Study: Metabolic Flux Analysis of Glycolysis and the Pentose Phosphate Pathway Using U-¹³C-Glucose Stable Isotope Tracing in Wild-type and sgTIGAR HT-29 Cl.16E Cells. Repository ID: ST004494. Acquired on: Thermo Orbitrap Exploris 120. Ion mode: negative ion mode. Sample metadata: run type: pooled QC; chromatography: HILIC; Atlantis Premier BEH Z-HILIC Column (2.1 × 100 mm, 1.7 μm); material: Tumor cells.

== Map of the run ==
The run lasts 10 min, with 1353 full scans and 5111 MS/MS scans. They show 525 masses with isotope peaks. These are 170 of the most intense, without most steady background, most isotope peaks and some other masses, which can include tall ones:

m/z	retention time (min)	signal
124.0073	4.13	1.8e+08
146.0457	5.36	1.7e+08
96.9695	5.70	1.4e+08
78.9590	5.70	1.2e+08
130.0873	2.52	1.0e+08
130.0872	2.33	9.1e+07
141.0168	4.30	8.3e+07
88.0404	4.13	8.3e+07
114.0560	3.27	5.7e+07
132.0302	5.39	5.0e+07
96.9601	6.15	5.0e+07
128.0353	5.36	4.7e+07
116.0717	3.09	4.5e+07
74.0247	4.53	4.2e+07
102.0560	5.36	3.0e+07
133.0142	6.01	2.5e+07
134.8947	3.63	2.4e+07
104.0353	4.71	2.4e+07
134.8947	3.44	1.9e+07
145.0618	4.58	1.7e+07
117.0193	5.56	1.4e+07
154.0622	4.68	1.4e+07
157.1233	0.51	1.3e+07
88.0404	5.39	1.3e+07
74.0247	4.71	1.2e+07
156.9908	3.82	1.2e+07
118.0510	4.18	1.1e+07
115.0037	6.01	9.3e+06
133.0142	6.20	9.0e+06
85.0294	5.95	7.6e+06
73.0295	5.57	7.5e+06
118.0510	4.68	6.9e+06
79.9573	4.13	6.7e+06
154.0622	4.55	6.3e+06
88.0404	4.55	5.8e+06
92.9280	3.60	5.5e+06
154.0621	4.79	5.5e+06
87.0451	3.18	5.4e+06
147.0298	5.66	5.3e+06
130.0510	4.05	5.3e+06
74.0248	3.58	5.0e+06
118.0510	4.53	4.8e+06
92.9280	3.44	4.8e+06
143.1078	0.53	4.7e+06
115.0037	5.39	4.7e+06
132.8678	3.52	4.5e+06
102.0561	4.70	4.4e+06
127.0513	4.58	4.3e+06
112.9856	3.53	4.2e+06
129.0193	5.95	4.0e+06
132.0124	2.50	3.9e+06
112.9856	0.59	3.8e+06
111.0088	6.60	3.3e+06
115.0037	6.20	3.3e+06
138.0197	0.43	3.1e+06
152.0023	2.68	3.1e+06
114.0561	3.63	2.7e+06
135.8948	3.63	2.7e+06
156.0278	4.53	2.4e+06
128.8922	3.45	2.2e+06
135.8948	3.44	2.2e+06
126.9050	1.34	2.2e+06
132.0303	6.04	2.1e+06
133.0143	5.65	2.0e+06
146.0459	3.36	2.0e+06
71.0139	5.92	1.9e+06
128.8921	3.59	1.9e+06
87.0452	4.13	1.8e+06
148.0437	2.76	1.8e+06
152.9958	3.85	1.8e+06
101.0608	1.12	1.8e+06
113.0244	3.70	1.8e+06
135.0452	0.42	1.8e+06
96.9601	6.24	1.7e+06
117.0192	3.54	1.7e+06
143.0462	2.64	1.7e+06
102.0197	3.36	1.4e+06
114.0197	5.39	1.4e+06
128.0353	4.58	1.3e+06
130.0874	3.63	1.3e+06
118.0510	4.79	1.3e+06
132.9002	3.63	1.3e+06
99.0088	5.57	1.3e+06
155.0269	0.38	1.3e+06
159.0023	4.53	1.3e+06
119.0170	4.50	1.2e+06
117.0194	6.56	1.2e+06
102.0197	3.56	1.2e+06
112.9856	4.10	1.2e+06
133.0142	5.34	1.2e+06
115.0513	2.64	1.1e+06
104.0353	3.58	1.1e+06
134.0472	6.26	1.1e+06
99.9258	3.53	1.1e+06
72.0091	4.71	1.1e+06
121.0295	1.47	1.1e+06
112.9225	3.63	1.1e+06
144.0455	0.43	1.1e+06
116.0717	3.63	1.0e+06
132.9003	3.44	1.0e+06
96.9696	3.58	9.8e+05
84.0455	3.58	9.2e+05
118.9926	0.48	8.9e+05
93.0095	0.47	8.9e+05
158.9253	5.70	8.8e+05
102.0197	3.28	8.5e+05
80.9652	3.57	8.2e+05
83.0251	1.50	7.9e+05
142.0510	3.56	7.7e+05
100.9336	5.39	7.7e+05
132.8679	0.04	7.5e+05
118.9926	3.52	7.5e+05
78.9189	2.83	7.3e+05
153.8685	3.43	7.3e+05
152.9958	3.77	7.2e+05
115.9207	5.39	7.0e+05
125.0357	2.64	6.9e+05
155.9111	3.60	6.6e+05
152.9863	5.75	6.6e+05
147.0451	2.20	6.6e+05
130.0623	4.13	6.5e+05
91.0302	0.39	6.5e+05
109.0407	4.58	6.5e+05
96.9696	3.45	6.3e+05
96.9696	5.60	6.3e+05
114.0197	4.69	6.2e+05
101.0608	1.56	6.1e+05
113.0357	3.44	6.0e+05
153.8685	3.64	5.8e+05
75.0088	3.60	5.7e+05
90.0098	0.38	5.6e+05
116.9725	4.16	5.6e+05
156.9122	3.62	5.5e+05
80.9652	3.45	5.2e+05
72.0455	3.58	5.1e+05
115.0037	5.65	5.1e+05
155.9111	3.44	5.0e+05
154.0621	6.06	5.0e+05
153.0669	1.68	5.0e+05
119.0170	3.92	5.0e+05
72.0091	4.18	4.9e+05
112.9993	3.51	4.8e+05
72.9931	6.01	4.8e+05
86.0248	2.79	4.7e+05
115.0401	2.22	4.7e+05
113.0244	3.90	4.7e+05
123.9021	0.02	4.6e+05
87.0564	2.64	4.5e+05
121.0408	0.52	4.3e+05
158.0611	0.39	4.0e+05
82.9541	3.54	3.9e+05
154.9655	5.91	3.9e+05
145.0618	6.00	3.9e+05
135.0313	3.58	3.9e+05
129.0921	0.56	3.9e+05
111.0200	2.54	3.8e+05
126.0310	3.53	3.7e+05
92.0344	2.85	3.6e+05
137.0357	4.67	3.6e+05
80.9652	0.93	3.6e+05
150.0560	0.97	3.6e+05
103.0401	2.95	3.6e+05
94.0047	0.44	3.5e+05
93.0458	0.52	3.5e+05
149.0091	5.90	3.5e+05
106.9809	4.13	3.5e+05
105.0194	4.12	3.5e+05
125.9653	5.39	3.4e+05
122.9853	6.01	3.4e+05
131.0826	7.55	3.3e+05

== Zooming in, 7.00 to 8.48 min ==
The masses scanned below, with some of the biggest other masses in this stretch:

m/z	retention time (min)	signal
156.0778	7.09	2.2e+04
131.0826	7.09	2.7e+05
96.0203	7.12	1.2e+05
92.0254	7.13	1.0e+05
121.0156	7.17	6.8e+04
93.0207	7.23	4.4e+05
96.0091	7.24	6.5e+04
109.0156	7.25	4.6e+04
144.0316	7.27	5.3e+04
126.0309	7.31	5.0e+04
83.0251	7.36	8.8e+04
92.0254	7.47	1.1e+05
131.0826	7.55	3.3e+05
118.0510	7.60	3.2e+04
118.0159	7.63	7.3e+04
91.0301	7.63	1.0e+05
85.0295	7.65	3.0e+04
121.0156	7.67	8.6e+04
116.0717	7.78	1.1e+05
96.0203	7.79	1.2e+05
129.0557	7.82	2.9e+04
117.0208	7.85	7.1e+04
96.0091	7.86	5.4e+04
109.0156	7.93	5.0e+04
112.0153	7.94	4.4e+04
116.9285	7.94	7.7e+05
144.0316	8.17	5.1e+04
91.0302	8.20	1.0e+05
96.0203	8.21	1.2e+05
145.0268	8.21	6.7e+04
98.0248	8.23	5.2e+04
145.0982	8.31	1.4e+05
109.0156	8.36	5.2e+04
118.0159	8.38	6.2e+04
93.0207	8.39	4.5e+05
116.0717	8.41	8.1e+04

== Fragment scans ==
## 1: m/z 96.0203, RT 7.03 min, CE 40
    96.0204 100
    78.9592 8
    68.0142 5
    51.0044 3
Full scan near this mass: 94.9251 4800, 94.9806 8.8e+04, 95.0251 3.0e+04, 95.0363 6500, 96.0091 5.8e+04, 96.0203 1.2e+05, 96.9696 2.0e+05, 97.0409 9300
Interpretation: Best ion formula, uncertain: C3H2N3O-.

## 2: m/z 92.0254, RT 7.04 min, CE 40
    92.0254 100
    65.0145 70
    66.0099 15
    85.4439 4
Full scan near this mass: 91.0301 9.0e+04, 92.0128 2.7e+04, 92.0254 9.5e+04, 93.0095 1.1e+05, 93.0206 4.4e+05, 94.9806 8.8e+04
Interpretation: Likely formula C4H3N3 ([M-H]-, ion C4H2N3-).
Peak assignments: 65.0145 = C3HN2- loss of HCN | 92.0254 = C4H2N3- precursor

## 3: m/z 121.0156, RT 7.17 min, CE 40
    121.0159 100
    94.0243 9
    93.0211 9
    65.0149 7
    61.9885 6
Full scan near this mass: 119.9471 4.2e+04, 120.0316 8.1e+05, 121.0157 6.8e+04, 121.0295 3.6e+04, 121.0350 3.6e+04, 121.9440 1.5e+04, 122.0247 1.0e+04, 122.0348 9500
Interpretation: Best ion formula, uncertain: C4HN4O-. A better scan would help confirm this. The spectrum may be mixed.
Peak assignments: 65.0149 = C3HN2- loss of CN2O | 121.0159 = C4HN4O- precursor

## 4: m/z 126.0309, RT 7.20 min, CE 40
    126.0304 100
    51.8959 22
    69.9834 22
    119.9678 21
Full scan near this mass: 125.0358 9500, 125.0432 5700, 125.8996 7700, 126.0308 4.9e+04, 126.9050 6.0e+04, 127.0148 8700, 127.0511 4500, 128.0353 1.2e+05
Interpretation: Best ion formula, uncertain: C4H4N3O2-.

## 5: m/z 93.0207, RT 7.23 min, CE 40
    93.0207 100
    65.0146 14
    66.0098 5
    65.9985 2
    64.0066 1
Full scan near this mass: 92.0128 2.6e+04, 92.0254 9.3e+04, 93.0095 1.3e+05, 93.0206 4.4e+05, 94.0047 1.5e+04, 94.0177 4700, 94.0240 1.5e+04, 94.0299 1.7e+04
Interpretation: Likely formula C3H2N4 ([M-H]-, ion C3HN4-).

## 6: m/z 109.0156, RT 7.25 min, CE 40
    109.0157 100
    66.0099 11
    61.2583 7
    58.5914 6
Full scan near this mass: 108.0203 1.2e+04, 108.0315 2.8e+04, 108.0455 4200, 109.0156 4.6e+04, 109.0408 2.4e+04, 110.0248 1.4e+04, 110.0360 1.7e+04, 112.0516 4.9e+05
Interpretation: Best ion formula, uncertain: C3HN4O-. A better scan would help confirm this.

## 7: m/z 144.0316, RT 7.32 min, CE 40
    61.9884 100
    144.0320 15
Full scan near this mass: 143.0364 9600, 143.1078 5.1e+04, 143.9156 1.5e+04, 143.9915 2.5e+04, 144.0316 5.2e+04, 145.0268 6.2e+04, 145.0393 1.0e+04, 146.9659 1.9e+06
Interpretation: Best ion formula, uncertain: C6H2N5-. Some main peaks are unassigned, so the spectrum may be mixed. The spectrum may be mixed.

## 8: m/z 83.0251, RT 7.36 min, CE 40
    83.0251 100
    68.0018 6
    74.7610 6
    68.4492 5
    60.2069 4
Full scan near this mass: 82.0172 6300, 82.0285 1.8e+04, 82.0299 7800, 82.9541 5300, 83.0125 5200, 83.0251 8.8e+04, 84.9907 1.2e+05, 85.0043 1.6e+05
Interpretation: Ion formula C3H3N2O-; adduct and structure open. Possibly formed in the source.

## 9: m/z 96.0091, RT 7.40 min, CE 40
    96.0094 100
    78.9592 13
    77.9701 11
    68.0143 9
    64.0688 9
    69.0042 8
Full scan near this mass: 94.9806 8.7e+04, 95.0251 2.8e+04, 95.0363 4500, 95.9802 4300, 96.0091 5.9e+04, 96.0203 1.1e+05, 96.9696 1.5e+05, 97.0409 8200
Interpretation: Best ion formula, uncertain: C4H2NO2-. The spectrum may be mixed.

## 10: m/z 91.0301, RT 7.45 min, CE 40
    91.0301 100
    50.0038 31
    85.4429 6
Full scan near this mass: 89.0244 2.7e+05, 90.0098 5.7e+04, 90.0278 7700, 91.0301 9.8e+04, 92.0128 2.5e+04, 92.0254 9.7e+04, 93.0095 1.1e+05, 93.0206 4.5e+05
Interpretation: Likely formula C5H4N2 ([M-H]-, ion C5H3N2-). A better scan would help confirm this.
Peak assignments: 50.0038 = C3N- loss of C2H3N | 91.0301 = C5H3N2- precursor
Ranked candidates for C5H4N2 [M-H]-: Pyrrole-2-carbonitrile, N#Cc1ccc[nH]1, p=0.34 | 1H-pyrrole-3-carbonitrile, N#Cc1cc[nH]c1, p=0.07 | pent-2-enedinitrile, N#CC=CCC#N, p=0.03 | not listed, p=0.56

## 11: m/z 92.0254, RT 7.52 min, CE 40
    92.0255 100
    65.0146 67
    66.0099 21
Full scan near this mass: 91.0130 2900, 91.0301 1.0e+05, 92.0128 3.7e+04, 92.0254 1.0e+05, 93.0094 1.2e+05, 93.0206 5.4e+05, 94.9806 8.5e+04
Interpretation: Likely formula C4H3N3 ([M-H]-, ion C4H2N3-).
Peak assignments: 65.0146 = C3HN2- loss of HCN | 92.0255 = C4H2N3- precursor

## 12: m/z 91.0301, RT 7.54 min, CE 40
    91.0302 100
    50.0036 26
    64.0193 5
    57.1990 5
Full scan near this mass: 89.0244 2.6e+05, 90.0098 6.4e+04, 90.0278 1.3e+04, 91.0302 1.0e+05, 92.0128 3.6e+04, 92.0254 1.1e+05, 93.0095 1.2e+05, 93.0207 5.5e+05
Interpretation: Likely formula C5H4N2 ([M-H]-, ion C5H3N2-).
Peak assignments: 50.0036 = C3N- loss of C2H3N | 64.0193 = C4H2N- loss of HCN | 91.0302 = C5H3N2- precursor
Ranked candidates for C5H4N2 [M-H]-: Pyrrole-2-carbonitrile, N#Cc1ccc[nH]1, p=0.21 | 1H-pyrrole-3-carbonitrile, N#Cc1cc[nH]c1, p=0.07 | pent-2-enedinitrile, N#CC=CCC#N, p=0.03 | not listed, p=0.69

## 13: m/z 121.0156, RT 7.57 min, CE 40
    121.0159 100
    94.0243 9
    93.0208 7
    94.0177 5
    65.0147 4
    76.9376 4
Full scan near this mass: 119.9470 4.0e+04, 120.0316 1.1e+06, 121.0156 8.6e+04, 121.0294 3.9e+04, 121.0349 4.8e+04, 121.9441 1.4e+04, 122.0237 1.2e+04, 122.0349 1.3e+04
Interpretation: Best ion formula, uncertain: C4HN4O-. The spectrum may be mixed.

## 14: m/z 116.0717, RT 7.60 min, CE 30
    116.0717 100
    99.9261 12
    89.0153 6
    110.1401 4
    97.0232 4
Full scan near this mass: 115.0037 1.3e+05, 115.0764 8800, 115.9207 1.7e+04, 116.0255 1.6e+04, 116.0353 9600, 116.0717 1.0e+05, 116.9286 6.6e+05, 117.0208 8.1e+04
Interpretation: Ion formula C5H10NO2-; adduct and structure open.

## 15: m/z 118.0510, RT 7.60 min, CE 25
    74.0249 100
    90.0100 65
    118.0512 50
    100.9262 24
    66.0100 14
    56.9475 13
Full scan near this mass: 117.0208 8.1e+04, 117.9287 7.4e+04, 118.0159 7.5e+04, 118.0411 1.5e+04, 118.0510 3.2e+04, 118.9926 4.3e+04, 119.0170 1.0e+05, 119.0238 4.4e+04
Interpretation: Tentatively threonine, CC(O)C(N)C(=O)O (C4H9NO3, [M-H]-). The spectrum may be mixed.

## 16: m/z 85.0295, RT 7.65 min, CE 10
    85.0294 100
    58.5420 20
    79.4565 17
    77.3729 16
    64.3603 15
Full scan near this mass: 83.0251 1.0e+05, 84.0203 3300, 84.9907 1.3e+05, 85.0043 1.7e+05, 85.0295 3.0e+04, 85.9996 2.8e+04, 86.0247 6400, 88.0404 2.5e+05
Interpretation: Ion formula C4H5O2-; adduct and structure open. Possibly formed in the source. The spectrum may be mixed.

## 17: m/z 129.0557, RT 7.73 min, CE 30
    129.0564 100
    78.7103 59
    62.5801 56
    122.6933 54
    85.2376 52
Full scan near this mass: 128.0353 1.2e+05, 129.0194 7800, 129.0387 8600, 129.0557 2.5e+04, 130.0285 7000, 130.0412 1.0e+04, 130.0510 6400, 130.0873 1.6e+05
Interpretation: Ion formula C6H9O3-; adduct and structure open. A better scan would help confirm this. Some main peaks are unassigned, so the spectrum may be mixed. The spectrum may be mixed.

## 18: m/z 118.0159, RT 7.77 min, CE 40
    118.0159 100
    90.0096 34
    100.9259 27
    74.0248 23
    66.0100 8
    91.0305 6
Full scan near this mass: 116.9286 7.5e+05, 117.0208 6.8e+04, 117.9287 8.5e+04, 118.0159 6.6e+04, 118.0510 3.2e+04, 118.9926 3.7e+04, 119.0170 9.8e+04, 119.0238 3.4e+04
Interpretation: Low-mass fragments fit 74.0248 C2H4NO2-. No confident formula. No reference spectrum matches. The spectrum may be mixed.

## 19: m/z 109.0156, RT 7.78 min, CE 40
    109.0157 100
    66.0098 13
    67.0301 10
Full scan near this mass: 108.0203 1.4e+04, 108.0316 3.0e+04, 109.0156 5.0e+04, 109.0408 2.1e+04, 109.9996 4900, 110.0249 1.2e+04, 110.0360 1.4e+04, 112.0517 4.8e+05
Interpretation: Likely formula C3H2N4O ([M-H]-, ion C3HN4O-).

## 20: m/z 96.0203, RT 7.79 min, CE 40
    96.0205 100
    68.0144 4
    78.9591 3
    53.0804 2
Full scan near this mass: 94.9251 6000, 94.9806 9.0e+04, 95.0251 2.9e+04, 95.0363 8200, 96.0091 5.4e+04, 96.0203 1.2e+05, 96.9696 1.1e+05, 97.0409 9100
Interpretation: Likely formula C3H3N3O ([M-H]-, ion C3H2N3O-).

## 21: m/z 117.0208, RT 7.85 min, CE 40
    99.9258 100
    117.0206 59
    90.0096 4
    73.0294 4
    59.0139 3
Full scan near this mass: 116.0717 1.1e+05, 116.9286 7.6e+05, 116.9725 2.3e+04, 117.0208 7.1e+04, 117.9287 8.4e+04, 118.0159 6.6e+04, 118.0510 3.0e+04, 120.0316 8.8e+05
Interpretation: Reads as inorganic or metal-containing ion. The spectrum may be mixed.

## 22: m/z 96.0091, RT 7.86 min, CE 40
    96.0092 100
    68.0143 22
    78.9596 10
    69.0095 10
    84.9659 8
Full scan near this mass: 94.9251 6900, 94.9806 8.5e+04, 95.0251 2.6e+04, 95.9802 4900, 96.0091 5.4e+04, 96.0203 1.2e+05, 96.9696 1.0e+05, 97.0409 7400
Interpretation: Ion formula C4H2NO2-; adduct and structure open. The spectrum may be mixed.

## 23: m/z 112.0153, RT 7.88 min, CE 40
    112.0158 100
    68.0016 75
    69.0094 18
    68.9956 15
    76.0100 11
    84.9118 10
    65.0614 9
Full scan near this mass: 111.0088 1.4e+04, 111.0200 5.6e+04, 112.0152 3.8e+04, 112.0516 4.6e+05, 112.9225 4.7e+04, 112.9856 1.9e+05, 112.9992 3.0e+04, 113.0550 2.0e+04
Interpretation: Likely formula C3H3N3O2 ([M-H]-, ion C3H2N3O2-). A better scan would help confirm this. The spectrum may be mixed.
Peak assignments: 68.0016 = C2N2O-• | 69.0094 = C2HN2O- loss of HNCO | 112.0158 = C3H2N3O2- precursor
Ranked candidates for C3H3N3O2 [M-H]-: Nitroimidazole, O=[N+]([O-])c1ncc[nH]1, p=0.33 | 5-nitro-1H-imidazole, O=[N+]([O-])c1cnc[nH]1, p=0.03 | not listed, p=0.64

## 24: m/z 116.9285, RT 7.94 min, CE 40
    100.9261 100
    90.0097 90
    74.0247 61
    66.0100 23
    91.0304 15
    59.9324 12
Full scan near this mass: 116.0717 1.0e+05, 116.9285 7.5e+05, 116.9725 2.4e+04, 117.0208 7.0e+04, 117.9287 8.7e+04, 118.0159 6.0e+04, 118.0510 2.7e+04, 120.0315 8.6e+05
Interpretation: No confident formula. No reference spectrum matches.

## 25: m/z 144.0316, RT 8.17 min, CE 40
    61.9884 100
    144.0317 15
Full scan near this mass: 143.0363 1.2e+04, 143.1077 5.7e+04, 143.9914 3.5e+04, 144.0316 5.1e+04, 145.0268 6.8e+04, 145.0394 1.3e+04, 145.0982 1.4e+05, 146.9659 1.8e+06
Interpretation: Best ion formula, uncertain: C6H2N5-. Some main peaks are unassigned, so the spectrum may be mixed. The spectrum may be mixed.

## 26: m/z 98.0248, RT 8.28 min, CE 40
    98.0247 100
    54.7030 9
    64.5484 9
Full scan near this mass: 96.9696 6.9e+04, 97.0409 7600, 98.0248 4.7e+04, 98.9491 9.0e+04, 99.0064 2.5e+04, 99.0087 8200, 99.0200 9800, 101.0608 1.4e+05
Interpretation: Best ion formula, uncertain: C4H4NO2-. Possibly formed in the source.

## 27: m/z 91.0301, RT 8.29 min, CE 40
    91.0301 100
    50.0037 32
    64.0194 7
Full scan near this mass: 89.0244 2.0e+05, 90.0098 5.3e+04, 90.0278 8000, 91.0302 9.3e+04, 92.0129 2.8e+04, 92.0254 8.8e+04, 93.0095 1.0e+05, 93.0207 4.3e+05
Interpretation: Likely formula C5H4N2 ([M-H]-, ion C5H3N2-).
Peak assignments: 50.0037 = C3N- loss of C2H3N | 64.0194 = C4H2N- loss of HCN | 91.0301 = C5H3N2- precursor
Ranked candidates for C5H4N2 [M-H]-: Pyrrole-2-carbonitrile, N#Cc1ccc[nH]1, p=0.21 | 1H-pyrrole-3-carbonitrile, N#Cc1cc[nH]c1, p=0.07 | pent-2-enedinitrile, N#CC=CCC#N, p=0.03 | not listed, p=0.69

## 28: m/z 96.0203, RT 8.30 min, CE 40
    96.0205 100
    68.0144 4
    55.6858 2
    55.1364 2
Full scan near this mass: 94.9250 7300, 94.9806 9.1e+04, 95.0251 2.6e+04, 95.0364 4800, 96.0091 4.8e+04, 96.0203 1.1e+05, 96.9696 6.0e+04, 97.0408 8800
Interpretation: Best ion formula, uncertain: C3H2N3O-. A better scan would help confirm this.

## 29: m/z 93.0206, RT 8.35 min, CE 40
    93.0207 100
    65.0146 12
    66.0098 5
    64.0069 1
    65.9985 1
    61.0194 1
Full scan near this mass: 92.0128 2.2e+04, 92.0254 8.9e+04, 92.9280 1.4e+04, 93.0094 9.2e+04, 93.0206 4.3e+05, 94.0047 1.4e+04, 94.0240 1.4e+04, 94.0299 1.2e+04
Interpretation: Likely formula C3H2N4 ([M-H]-, ion C3HN4-).

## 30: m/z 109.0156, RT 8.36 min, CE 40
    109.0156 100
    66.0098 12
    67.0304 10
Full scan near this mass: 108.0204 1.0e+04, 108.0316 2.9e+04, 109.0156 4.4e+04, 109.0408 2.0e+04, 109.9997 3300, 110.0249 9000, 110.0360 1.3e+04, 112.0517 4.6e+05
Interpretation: Likely formula C3H2N4O ([M-H]-, ion C3HN4O-).

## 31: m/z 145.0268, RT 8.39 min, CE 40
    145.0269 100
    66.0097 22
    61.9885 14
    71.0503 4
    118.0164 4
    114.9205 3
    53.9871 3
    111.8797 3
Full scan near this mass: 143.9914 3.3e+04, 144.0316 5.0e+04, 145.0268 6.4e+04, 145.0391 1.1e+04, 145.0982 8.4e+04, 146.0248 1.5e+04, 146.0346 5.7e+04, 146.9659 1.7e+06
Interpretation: Best ion formula, uncertain: C5HN6-. A better scan would help confirm this. The spectrum may be mixed.

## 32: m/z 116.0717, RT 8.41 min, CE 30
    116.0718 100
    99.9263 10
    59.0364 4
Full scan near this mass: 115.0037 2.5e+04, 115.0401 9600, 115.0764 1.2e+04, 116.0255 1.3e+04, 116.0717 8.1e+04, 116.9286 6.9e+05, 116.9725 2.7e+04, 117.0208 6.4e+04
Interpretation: Best ion formula, uncertain: C5H10NO2-. A better scan would help confirm this.

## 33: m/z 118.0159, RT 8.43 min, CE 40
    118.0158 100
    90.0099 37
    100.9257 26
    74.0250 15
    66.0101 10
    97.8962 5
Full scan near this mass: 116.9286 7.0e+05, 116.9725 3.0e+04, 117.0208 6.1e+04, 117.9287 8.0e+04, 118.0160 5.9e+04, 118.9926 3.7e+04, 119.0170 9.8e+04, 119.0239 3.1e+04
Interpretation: Mass differences fit CO2 to 74.0250. Low-mass fragments fit 74.0250 C2H4NO2-. No confident formula. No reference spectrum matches. The spectrum may be mixed.

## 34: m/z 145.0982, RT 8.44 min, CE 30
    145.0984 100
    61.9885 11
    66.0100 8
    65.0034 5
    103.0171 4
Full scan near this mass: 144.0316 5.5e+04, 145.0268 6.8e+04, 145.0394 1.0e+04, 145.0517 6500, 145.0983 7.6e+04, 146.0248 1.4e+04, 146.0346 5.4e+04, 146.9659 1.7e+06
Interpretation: Best ion formula, uncertain: C6H13N2O2-. The spectrum may be mixed.

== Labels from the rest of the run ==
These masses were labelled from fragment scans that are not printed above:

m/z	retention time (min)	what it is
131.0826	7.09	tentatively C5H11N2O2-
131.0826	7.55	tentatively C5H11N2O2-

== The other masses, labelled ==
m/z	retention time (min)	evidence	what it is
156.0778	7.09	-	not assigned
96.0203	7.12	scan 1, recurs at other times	tentatively C3H2N3O- (perhaps background, or a peak's tail)
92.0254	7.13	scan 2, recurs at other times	probably C4H3N3 [M-H]- (perhaps background, or a peak's tail)
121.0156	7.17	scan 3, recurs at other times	tentatively C4HN4O- (the spectrum may be mixed) (perhaps background, or a peak's tail)
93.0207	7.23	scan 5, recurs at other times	probably C3H2N4 [M-H]- (perhaps background, or a peak's tail)
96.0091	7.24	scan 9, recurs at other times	tentatively C4H2NO2- (the spectrum may be mixed) (perhaps background, or a peak's tail)
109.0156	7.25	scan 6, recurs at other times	tentatively C3HN4O- (perhaps background, or a peak's tail)
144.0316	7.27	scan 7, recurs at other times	tentatively C6H2N5- (the spectrum may be mixed) (perhaps background, or a peak's tail)
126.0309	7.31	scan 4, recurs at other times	tentatively C4H4N3O2- (perhaps background, or a peak's tail)
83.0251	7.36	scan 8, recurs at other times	probably C3H3N2O- (perhaps background, or a peak's tail)
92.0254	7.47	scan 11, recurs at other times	probably C4H3N3 [M-H]- (perhaps background, or a peak's tail)
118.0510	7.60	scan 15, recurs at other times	tentatively threonine, C4H9NO3 [M-H]- (the spectrum may be mixed) (perhaps background, or a peak's tail)
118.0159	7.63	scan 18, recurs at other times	not assigned (perhaps background, or a peak's tail)
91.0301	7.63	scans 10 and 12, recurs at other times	probably C5H4N2 [M-H]- (perhaps background, or a peak's tail)
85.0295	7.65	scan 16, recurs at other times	probably C4H5O2- (the spectrum may be mixed) (perhaps background, or a peak's tail)
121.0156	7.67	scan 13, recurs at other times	tentatively C4HN4O- (the spectrum may be mixed) (perhaps background, or a peak's tail)
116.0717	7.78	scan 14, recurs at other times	probably C5H10NO2- (perhaps background, or a peak's tail)
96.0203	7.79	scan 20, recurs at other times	probably C3H3N3O [M-H]- (perhaps background, or a peak's tail)
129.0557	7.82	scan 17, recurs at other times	probably C6H9O3- (the spectrum may be mixed) (perhaps background, or a peak's tail)
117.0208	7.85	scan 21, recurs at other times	probably an inorganic or metal-containing ion (perhaps background, or a peak's tail)
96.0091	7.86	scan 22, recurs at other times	probably C4H2NO2- (the spectrum may be mixed) (perhaps background, or a peak's tail)
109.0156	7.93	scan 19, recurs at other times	probably C3H2N4O [M-H]- (perhaps background, or a peak's tail)
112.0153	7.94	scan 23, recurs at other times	probably C3H3N3O2 [M-H]- (the spectrum may be mixed) (perhaps background, or a peak's tail)
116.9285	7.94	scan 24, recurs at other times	not assigned (perhaps background, or a peak's tail)
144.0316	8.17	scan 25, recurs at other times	tentatively C6H2N5- (the spectrum may be mixed) (perhaps background, or a peak's tail)
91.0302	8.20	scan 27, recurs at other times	probably C5H4N2 [M-H]- (perhaps background, or a peak's tail)
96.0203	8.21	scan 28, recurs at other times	tentatively C3H2N3O- (perhaps background, or a peak's tail)
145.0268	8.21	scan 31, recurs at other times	tentatively C5HN6- (the spectrum may be mixed) (perhaps background, or a peak's tail)
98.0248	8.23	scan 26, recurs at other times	tentatively C4H4NO2- (perhaps background, or a peak's tail)
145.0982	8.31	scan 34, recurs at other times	tentatively C6H13N2O2- (the spectrum may be mixed) (perhaps background, or a peak's tail)
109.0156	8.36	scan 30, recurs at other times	probably C3H2N4O [M-H]- (perhaps background, or a peak's tail)
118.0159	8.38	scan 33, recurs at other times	not assigned (perhaps background, or a peak's tail)
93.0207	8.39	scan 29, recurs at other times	probably C3H2N4 [M-H]- (perhaps background, or a peak's tail)
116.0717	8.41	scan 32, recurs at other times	tentatively C5H10NO2- (perhaps background, or a peak's tail)